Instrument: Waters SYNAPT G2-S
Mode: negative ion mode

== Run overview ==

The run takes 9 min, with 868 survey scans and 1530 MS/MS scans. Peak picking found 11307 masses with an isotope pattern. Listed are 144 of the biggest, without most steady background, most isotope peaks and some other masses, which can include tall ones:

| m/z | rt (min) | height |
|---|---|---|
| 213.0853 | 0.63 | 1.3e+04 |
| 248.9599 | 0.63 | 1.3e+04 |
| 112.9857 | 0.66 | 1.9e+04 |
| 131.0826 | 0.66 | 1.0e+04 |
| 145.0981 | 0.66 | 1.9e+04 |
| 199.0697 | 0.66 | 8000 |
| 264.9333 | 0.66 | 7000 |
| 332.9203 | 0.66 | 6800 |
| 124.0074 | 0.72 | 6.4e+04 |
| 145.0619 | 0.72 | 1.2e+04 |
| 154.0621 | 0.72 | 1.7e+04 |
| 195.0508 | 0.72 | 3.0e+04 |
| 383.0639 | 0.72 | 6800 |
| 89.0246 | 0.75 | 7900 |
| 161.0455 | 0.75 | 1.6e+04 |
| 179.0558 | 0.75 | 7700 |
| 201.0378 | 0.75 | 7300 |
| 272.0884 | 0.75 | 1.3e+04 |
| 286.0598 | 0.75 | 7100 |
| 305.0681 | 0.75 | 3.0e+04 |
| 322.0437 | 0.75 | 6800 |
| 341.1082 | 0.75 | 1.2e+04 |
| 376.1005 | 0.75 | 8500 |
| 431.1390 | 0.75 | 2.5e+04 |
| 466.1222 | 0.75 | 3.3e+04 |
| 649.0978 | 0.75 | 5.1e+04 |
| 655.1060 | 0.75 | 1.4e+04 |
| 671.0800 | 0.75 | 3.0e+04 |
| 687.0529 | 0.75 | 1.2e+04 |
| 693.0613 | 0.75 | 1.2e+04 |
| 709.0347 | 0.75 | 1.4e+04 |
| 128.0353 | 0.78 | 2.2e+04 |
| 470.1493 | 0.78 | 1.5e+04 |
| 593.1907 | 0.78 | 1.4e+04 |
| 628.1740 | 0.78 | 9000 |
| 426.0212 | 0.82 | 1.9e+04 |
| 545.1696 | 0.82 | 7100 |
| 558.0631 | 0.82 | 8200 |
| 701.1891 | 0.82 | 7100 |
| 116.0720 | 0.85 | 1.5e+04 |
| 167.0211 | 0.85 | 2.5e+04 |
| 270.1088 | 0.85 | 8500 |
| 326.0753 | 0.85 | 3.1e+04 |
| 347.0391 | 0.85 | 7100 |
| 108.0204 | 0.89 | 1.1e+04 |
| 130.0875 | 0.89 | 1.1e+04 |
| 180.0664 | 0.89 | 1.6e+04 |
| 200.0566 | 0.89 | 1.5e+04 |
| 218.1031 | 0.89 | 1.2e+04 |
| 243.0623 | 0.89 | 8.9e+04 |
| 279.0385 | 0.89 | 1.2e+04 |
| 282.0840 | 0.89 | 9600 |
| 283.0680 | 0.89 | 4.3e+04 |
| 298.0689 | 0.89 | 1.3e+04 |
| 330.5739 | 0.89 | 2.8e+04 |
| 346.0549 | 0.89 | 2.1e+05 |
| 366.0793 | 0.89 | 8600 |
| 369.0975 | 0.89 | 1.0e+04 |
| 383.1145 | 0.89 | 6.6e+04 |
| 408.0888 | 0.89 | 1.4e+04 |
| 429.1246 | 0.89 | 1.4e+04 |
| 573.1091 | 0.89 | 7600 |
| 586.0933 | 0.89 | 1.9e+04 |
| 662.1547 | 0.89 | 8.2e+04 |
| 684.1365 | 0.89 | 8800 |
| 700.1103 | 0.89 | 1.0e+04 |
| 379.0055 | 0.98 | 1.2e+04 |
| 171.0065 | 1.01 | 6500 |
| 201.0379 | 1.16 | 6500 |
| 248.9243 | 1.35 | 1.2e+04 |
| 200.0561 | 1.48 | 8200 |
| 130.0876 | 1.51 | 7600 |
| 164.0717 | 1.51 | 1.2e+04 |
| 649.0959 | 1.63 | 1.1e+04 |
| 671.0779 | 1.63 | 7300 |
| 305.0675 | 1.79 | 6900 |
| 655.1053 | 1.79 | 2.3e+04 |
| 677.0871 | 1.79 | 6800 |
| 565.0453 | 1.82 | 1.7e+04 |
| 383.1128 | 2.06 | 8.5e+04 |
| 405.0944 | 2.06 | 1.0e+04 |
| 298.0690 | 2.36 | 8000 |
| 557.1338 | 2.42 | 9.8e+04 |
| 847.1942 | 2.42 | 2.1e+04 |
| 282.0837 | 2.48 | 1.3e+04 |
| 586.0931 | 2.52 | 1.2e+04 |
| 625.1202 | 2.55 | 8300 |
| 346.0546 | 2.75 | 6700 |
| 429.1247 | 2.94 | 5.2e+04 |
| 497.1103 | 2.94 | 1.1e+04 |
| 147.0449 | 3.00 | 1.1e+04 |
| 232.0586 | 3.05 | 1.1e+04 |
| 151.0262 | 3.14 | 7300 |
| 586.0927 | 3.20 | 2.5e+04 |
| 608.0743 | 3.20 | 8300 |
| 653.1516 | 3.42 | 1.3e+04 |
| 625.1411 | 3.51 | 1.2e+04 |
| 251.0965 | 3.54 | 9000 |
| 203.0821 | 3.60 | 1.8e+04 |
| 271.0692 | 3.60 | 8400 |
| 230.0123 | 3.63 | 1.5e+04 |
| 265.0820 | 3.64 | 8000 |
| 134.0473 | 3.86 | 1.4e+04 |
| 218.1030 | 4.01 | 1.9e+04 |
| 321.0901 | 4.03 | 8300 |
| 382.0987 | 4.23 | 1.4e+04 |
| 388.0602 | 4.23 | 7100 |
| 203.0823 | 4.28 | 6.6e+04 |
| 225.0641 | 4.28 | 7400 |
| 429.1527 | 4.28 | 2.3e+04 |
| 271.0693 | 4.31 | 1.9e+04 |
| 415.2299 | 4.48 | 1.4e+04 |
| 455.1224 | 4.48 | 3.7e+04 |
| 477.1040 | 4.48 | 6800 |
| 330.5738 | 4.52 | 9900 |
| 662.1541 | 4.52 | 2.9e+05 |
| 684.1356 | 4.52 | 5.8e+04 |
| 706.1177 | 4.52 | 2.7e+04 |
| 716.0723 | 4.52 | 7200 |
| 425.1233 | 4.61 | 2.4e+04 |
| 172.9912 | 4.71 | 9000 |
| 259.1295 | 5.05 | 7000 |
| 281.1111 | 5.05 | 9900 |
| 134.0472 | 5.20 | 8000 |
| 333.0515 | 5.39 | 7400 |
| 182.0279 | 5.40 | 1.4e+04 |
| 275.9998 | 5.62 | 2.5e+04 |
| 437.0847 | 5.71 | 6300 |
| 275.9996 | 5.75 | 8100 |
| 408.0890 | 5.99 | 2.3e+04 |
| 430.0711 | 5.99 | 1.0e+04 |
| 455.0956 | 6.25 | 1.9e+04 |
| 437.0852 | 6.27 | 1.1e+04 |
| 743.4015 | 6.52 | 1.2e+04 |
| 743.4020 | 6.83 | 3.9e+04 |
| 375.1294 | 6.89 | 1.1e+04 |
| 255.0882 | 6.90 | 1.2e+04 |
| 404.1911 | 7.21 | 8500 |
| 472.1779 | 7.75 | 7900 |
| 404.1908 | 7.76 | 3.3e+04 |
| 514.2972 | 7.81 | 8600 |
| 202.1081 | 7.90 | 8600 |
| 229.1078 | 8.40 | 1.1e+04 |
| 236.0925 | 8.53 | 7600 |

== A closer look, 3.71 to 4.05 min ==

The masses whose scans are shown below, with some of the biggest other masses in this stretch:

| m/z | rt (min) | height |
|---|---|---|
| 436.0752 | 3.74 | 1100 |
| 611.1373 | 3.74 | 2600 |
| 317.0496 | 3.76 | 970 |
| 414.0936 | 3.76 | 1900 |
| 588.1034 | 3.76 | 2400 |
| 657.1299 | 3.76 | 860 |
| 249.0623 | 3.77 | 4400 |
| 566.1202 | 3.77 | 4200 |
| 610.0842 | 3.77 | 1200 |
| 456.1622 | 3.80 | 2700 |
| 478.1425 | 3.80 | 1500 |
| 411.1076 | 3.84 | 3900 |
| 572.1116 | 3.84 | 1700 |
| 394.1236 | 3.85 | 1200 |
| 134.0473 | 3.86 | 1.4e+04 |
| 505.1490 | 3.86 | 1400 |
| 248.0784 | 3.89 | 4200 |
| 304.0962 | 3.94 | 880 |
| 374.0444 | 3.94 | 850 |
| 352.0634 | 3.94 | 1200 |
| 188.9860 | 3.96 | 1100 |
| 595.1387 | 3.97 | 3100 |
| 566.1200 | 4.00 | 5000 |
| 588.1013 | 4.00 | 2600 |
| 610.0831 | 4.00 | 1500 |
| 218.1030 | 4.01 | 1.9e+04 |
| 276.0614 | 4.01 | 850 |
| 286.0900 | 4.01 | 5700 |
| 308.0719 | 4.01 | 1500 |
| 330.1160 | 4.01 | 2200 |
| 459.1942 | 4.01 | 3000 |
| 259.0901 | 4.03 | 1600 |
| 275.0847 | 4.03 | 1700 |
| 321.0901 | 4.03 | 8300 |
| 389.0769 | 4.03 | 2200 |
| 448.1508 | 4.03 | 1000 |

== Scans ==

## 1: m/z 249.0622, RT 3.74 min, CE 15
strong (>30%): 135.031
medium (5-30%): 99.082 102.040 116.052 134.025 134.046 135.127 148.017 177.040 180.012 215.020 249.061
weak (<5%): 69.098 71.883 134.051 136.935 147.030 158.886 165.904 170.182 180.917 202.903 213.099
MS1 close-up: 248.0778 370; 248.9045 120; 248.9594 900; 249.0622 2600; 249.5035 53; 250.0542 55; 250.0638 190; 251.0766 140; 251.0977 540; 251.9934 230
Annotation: Ion formula probably C10H9N4O4-.
Annotated peaks: 249.061 = precursor; 135.031 = C5H3N4O-; 134.025 = C7H4NO2-

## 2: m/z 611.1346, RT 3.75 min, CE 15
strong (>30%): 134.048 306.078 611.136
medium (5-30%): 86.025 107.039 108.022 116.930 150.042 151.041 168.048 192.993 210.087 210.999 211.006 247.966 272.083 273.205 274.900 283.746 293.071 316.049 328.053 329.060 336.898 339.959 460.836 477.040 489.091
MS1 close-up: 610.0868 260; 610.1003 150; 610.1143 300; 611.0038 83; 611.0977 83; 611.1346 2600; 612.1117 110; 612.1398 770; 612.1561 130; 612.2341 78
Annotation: Ion C20H24N10O11P-, likely [M-H]- of C20H25N10O11P; structure open. Likely class: Purine nucleotides.
Annotated peaks: 611.136 = precursor; 339.959 = C5H3N5O11P-; 151.041 = C8H7O3-; 134.048 = C5H4N5-; 86.025 = C3H4NO2-
Structure candidates for C20H25N10O11P [M-H]-, most likely first: 0.20 Nc1nc2c(ncn2C2OC(CO)C(O)C2OP(=O)(O)OCC2OC(n3cnc4c(N)ncnc43)C(O)C2O)c(=O)[nH]1; 0.12 Nc1nc2c(ncn2C2OC(CO)C(OP(=O)(O)OCC3OC(n4cnc5c(N)ncnc54)C(O)C3O)C2O)c(=O)[nH]1; 0.08 Nc1nc2c(ncn2C2OC(COP(=O)(O)OC3C(CO)OC(n4cnc5c(N)ncnc54)C3O)C(O)C2O)c(=O)[nH]1; 0.04 NC1=NC(=O)C2N=CN(C3OC(CO)C(O)C3OP(=O)(O)OCC3OC(n4cnc5c(N)ncnc54)C(O)C3O)C2=N1; 0.56 none of these

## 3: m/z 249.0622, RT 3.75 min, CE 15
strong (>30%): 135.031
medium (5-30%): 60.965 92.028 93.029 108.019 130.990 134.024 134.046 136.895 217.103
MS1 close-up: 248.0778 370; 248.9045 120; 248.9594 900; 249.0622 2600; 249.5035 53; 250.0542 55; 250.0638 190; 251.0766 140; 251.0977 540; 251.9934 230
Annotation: Ion formula probably C10H9N4O4-.
Annotated peaks: 135.031 = C5H3N4O-; 134.024 = C7H4NO2-
Structure candidates for C10H10N4O4 [M-H]-, most likely first: 0.10 O=c1[nH]cnc2c1ncn2C1OC(CO)C2OC21; 0.90 none of these

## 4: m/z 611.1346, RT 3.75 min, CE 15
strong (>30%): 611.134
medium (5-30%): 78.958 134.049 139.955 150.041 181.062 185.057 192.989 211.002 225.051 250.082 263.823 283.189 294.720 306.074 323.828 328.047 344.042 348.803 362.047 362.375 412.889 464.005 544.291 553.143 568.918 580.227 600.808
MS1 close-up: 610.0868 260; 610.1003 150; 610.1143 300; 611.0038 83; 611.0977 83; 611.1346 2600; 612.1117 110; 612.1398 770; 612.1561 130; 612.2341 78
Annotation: Ion C20H24N10O11P-, likely [M-H]- of C20H25N10O11P; structure open. Likely class: Purine nucleotides.
Annotated peaks: 611.134 = precursor; 150.041 = C4H8NO5-
Structure candidates for C20H25N10O11P [M-H]-, most likely first: 0.19 Nc1nc2c(ncn2C2OC(CO)C(O)C2OP(=O)(O)OCC2OC(n3cnc4c(N)ncnc43)C(O)C2O)c(=O)[nH]1; 0.14 Nc1nc2c(ncn2C2OC(CO)C(OP(=O)(O)OCC3OC(n4cnc5c(N)ncnc54)C(O)C3O)C2O)c(=O)[nH]1; 0.10 Nc1nc2c(ncn2C2OC(COP(=O)(O)OC3C(CO)OC(n4cnc5c(N)ncnc54)C3O)C(O)C2O)c(=O)[nH]1; 0.03 Nc1nc2c(ncn2C2OC(CO)C(O)C2OP(=O)(O)OCC2OC(c3cnn4c(N)ncnc34)C(O)C2O)c(=O)[nH]1; 0.54 none of these

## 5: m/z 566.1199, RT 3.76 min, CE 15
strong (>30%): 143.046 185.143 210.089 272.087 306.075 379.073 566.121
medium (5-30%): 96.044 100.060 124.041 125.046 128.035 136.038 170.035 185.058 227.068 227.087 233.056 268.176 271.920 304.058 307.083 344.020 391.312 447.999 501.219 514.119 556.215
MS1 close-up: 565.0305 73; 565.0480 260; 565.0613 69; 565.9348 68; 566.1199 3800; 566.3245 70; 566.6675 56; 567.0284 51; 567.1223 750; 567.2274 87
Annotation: No confident match or formula.

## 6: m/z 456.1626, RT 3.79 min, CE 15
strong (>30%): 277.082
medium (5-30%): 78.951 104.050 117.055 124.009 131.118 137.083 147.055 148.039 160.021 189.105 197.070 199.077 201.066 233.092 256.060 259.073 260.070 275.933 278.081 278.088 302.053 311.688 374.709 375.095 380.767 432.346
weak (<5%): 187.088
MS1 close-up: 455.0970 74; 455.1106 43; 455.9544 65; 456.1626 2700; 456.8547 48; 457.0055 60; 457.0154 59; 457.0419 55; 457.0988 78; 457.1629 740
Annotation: [M-H]- of C20H23N7O6, probably 5,10-Methylenetetrahydrofolate, Nc1nc2c(c(=O)[nH]1)N1CN(c3ccc(C(=O)NC(CCC(=O)O)C(=O)O)cc3)CC1CN2.
Annotated peaks: 302.053 = C12H8N5O5-; 278.088 = C11H12N5O4-; 233.092 = C12H13N2O3-; 199.077 = C13H11O2-; 187.088 = C11H11N2O-; 131.118 = C6H15N2O-; 104.050 = C7H6N-
Structure candidates for C20H23N7O6 [M-H]-, most likely first: 0.83 5,10-Methylenetetrahydrofolate, Nc1nc2c(c(=O)[nH]1)N1CN(c3ccc(C(=O)NC(CCC(=O)O)C(=O)O)cc3)CC1CN2; 0.17 none of these

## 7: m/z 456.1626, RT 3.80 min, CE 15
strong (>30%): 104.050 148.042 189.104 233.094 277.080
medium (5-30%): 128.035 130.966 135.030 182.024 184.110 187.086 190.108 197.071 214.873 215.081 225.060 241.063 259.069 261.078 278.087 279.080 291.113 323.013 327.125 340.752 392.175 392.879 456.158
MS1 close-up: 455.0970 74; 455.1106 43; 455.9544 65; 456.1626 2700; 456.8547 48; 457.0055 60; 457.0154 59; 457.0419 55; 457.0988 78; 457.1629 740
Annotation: [M-H]- of C20H23N7O6; best candidate, uncertain: 5,10-Methylenetetrahydrofolate, Nc1nc2c(c(=O)[nH]1)N1CN(c3ccc(C(=O)NC(CCC(=O)O)C(=O)O)cc3)CC1CN2.
Annotated peaks: 279.080 = C16H11N2O3-; 259.069 = C8H11N4O6-; 241.063 = C13H9N2O3-; 233.094 = C12H13N2O3-; 189.104 = C11H13N2O-; 184.110 = C8H14N3O2-; 135.030 = C4H7O5-; 128.035 = C5H6NO3-; 104.050 = C7H6N-
Structure candidates for C20H23N7O6 [M-H]-, most likely first: 0.67 5,10-Methylenetetrahydrofolate, Nc1nc2c(c(=O)[nH]1)N1CN(c3ccc(C(=O)NC(CCC(=O)O)C(=O)O)cc3)CC1CN2; 0.07 Nc1nc(N)c2c(n1)NC(=O)C(CNc1ccc(C(=O)NC(CCC(=O)O)C(=O)O)cc1)C2; 0.07 5-Methyldihydrofolic acid, CN1C(CNc2ccc(C(=O)NC(CCC(=O)O)C(=O)O)cc2)=CNc2[nH]c(N)nc(=O)c21; 0.04 Nc1nc2c(c(=O)[nH]1)N=C(CCNc1ccc(C(=O)NC(CCC(=O)O)C(=O)O)cc1)CN2; 0.15 none of these

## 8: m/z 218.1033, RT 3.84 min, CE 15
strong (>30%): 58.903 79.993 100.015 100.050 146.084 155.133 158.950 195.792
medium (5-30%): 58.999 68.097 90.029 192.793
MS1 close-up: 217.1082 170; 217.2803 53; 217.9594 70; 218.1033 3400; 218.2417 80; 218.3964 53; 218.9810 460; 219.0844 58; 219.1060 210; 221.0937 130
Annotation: The ion is C9H16NO5-. This scan alone may not settle the call. Much of the strong signal is not assigned to this ion.

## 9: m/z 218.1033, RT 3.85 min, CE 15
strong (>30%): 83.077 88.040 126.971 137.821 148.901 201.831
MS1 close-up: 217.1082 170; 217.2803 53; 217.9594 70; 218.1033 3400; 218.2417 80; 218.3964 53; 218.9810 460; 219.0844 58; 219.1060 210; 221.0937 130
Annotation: Ion formula probably C9H16NO5-. Much of the strong signal is not assigned to this ion.

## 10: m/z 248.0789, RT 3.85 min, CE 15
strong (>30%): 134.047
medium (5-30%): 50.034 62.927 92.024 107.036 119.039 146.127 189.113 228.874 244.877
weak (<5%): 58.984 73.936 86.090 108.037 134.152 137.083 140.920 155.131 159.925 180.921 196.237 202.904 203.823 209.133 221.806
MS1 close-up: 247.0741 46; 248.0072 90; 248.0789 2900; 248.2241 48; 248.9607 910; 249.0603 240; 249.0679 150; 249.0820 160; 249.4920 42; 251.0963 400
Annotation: Ion C10H10N5O3-, likely [M-H]- of C10H11N5O3; structure open.
Annotated peaks: 134.047 = C5H4N5-; 107.036 = C4H3N4-
Structure candidates for C10H11N5O3 [M-H]-, most likely first: 0.09 Nc1ncnc2c1ncn2C1OC(CO)C2OC21; 0.05 Nc1ncnc2c1ncn2C1OC(CO)C=C1O; 0.03 Nc1ncnc2c3n(nc12)CC1OC3C(O)C1O; 0.03 5-(6-aminopurin-9-yl)-3-hydroxyoxolane-2-carbaldehyde, Nc1ncnc2c1ncn2C1CC(O)C(C=O)O1; 0.80 none of these

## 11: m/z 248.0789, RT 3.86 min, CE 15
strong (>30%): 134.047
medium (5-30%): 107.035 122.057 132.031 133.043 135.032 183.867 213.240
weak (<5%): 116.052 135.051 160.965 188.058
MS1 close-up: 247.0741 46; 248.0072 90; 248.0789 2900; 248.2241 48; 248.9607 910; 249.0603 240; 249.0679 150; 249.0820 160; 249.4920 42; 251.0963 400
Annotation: Ion C10H10N5O3-, likely [M-H]- of C10H11N5O3; structure open.
Annotated peaks: 188.058 = C8H6N5O- (loss of C2H4O2); 135.032 = C5H3N4O-; 134.047 = C5H4N5-
Structure candidates for C10H11N5O3 [M-H]-, most likely first: 0.10 Nc1ncnc2c1ncn2C1OC(CO)C2OC21; 0.03 Nc1ncnc2c1ncn2C1OC(CO)=CC1O; 0.03 2-(6-aminopurin-9-yl)-5-methylideneoxolane-3,4-diol, C=C1OC(n2cnc3c(N)ncnc32)C(O)C1O; 0.84 none of these

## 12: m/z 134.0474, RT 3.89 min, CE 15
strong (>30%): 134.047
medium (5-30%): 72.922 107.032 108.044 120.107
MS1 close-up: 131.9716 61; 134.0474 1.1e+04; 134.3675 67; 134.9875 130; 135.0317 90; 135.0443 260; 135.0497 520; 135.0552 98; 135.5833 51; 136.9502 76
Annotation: Ion C5H4N5-, likely [M-H]- of C5H5N5; structure open.

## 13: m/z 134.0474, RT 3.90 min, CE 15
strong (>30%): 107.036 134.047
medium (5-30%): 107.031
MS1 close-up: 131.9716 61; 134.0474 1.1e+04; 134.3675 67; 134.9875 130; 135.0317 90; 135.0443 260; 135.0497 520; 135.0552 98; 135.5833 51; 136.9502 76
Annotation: Ion C5H4N5-, likely [M-H]- of C5H5N5; structure open.
Annotated peaks: 134.047 = precursor; 107.036 = C4H3N4- (loss of HCN)
Structure candidates for C5H5N5 [M-H]-, most likely first: 0.23 Adenine, Nc1nc[nH]c2ncnc1-2; 0.06 3H-imidazo[4,5-b]pyrazin-5-amine, Nc1cnc2nc[nH]c2n1; 0.04 2-Aminopurine, Nc1ncc2[nH]cnc2n1; 0.67 none of these

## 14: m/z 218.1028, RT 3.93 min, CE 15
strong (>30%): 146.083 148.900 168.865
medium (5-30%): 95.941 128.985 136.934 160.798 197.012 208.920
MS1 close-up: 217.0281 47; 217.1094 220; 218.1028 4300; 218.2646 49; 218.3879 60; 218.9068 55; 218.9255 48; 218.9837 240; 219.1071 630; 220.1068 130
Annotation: Ion formula probably C9H16NO5-. Much of the strong signal is not assigned to this ion.

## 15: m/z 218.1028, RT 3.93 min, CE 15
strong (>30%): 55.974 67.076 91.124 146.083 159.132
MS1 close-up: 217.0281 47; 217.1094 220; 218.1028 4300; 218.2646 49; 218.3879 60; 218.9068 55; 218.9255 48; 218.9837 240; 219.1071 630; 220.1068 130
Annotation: Ion C9H16NO5-, likely [M-H]- of C9H17NO5; structure open. Much of the strong signal is not assigned to this ion.

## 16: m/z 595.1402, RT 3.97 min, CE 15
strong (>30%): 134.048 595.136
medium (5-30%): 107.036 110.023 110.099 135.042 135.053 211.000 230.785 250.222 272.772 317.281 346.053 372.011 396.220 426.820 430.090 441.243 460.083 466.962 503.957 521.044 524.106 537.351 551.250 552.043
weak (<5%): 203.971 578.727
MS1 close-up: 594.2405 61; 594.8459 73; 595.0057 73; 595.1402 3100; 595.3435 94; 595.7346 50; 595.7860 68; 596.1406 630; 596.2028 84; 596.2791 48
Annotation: Ion formula probably C20H24N10O10P-.
Annotated peaks: 595.136 = precursor; 524.106 = C17H19N9O9P- (loss of C3H5NO); 203.971 = C5H3NO6P-; 134.048 = C5H4N5-; 110.099 = C7H12N-
Structure candidates for C20H25N10O10P [M-H]-, most likely first: 0.20 Nc1ncnc2c1ncn2C1OC(COP(=O)(O)OC2C(CO)OC(n3cnc4c(N)ncnc43)C2O)C(O)C1O; 0.10 Nc1ncnc2c1ncn2C1OC(COP(=O)(O)OC2C(O)C(CO)OC2n2cnc3c(N)ncnc32)C(O)C1O; 0.08 Nc1ncnc2c1ncn2C1OC(COP(=O)(O)OCC2OC(n3cnc4c(N)ncnc43)C(O)C2O)C(O)C1O; 0.07 Nc1ncnc2c1ncn2C1OC(CO)C(OP(=O)(O)OC2C(CO)OC(n3cnc4c(N)ncnc43)C2O)C1O; 0.55 none of these

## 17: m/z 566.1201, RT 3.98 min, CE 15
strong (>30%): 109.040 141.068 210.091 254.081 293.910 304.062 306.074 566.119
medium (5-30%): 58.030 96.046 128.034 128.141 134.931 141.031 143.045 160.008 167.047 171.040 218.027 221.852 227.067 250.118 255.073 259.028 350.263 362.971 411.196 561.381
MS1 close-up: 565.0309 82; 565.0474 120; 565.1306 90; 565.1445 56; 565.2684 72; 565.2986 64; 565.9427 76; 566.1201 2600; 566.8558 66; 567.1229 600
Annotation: No confident match or formula.

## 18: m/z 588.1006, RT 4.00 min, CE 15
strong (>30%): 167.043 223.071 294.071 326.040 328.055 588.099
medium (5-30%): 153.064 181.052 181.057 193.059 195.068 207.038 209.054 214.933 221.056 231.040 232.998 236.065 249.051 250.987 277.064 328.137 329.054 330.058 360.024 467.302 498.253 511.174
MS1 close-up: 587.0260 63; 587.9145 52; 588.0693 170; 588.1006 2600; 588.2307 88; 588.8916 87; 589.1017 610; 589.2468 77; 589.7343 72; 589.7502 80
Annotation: Ranked ion formulas (unconfirmed): C20H30NO15S2- 0.10.

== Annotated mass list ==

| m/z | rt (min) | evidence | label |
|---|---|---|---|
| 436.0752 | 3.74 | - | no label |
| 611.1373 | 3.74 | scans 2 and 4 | probably C20H25N10O11P [M-H]- |
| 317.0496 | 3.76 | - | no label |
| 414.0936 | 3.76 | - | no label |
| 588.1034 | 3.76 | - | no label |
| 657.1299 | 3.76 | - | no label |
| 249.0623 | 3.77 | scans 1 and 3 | tentatively C10H9N4O4- |
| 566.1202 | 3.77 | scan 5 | no label |
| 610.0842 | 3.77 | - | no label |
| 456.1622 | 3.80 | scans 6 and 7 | likely 5,10-Methylenetetrahydrofolate, C20H23N7O6 [M-H]- |
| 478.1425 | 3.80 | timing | probably [M+Na-2H]- of the molecule that gives 456.1622 (likely 5,10-Methylenetetrahydrofolate) |
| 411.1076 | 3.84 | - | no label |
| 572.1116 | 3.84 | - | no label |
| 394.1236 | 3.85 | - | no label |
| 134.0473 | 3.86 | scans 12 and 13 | probably C5H5N5 [M-H]- |
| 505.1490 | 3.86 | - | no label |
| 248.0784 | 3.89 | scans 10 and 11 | probably C10H11N5O3 [M-H]- |
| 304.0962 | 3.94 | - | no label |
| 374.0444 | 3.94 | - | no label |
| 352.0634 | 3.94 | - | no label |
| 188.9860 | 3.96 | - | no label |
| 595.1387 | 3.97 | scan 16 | tentatively C20H24N10O10P- |
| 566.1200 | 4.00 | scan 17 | no label |
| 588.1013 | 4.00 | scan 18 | no label |
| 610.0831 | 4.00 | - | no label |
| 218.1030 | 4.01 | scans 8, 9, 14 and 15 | probably C9H17NO5 [M-H]- (the spectrum may be mixed) |
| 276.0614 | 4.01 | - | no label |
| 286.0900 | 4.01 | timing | probably [M-H+HCOONa]- of the molecule that gives 218.1030 (C9H17NO5) |
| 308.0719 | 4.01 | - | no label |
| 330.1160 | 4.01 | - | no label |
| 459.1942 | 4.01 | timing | probably [2M+Na-2H]- of the molecule that gives 218.1030 (C9H17NO5) |
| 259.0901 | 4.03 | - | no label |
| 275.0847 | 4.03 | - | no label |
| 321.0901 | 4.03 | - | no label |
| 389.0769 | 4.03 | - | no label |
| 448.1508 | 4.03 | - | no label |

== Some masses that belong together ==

- At 3.80 min, 2 masses probably come from one molecule, likely 5,10-Methylenetetrahydrofolate (C20H23N7O6): 456.1622 [M-H]- and 478.1425 [M+Na-2H]-.
- At 4.01 min, 3 masses probably come from one molecule, C9H17NO5: 218.1030 [M-H]-, 286.0900 [M-H+HCOONa]- and 459.1942 [2M+Na-2H]-.